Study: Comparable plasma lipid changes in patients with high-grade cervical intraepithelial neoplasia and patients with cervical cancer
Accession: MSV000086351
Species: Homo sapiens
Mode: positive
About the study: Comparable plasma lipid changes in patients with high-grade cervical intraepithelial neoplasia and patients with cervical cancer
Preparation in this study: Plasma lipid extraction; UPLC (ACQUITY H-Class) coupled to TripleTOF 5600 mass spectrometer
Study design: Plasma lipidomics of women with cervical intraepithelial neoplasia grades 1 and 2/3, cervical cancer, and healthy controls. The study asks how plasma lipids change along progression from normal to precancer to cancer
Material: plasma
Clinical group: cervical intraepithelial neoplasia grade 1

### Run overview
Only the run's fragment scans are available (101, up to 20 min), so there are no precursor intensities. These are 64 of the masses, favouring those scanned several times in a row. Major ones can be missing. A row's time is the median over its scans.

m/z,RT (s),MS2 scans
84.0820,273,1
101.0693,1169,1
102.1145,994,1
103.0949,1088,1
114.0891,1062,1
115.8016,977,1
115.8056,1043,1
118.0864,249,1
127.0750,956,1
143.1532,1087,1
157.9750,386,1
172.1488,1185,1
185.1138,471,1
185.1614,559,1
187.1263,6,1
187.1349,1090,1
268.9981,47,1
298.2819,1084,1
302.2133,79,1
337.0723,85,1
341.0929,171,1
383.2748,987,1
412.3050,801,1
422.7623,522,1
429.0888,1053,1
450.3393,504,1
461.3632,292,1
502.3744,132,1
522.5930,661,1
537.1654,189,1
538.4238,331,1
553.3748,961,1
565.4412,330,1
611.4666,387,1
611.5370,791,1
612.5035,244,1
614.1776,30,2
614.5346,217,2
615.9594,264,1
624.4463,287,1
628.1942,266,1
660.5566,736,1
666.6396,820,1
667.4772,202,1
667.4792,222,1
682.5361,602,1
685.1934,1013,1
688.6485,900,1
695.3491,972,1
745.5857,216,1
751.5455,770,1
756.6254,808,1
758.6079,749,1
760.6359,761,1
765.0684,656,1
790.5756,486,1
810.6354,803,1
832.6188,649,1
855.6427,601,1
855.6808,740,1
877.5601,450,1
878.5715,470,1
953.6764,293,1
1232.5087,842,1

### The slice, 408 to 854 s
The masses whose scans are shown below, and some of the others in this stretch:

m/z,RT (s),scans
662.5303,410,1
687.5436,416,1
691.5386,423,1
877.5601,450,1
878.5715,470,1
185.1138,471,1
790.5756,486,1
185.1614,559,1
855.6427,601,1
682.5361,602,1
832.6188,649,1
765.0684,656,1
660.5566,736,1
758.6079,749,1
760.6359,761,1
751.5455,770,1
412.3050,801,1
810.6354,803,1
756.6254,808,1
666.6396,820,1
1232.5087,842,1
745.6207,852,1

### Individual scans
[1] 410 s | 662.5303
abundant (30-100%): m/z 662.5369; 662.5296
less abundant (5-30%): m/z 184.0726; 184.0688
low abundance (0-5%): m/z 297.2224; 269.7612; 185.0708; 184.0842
Ion formula probably C36H74N2O6P+. What was isolated is the M+1 isotope of that ion.

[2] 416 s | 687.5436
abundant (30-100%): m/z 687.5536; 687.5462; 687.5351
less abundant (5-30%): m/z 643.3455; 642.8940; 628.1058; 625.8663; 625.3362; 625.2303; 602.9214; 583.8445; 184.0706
Ion formula probably C38H76N2O6P+.

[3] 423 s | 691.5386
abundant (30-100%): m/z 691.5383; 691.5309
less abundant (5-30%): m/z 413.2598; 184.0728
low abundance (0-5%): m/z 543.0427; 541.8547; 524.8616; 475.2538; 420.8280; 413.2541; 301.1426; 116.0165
Ion formula probably C37H76N2O7P+.
Peaks:
- 184.0728 = C5H15NO4P+
- 691.5309 = precursor
- 691.5383 = precursor

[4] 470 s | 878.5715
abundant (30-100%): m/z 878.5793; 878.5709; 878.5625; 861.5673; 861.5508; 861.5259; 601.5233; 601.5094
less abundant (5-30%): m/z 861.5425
Ion formula probably C50H82NNaO8P+. This ion alone may not settle the call.
Peaks:
- 601.5233 = C39H69O4+
- 861.5425 = C50H79NaO8P+
- 878.5625 = precursor
- 878.5709 = precursor

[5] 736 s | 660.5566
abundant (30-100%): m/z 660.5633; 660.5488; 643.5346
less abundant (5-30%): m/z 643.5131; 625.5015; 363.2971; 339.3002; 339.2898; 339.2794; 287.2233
The ion is C41H74NO5+. Class: Glycerolipids.
Peaks:
- 287.2233 = C16H31O4+
- 339.2898 = C21H39O3+
- 643.5346 = C41H71O5+
- 660.5488 = precursor
- 660.5633 = precursor

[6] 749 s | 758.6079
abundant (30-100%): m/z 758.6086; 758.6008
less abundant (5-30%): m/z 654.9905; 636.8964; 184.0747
Ion formula probably C43H85NO7P+.

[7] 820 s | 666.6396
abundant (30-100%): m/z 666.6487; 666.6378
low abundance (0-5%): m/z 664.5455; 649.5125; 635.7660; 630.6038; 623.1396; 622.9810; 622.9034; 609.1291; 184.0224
Likely inorganic or metal-containing ion.

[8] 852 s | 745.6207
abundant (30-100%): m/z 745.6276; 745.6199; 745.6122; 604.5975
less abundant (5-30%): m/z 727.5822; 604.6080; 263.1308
Likely the lipid PE-Cer 40:1;O2 (C42H85N2O6P, [M+H]+).

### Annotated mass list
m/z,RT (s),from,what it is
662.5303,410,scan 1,perhaps an isotope peak of C36H74N2O6P+
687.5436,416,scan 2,tentatively C38H76N2O6P+
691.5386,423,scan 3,tentatively C37H76N2O7P+
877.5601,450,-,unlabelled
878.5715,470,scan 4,tentatively C50H82NNaO8P+
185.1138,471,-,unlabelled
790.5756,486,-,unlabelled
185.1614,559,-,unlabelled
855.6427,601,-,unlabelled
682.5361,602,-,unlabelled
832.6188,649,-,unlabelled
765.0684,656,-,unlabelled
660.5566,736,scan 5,C41H74NO5+
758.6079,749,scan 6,tentatively C43H85NO7P+
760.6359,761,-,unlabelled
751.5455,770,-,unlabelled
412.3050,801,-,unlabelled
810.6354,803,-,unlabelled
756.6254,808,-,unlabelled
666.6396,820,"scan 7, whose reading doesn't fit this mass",unlabelled
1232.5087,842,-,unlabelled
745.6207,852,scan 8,"likely PE-Cer 40:1;O2, C42H85N2O6P [M+H]+"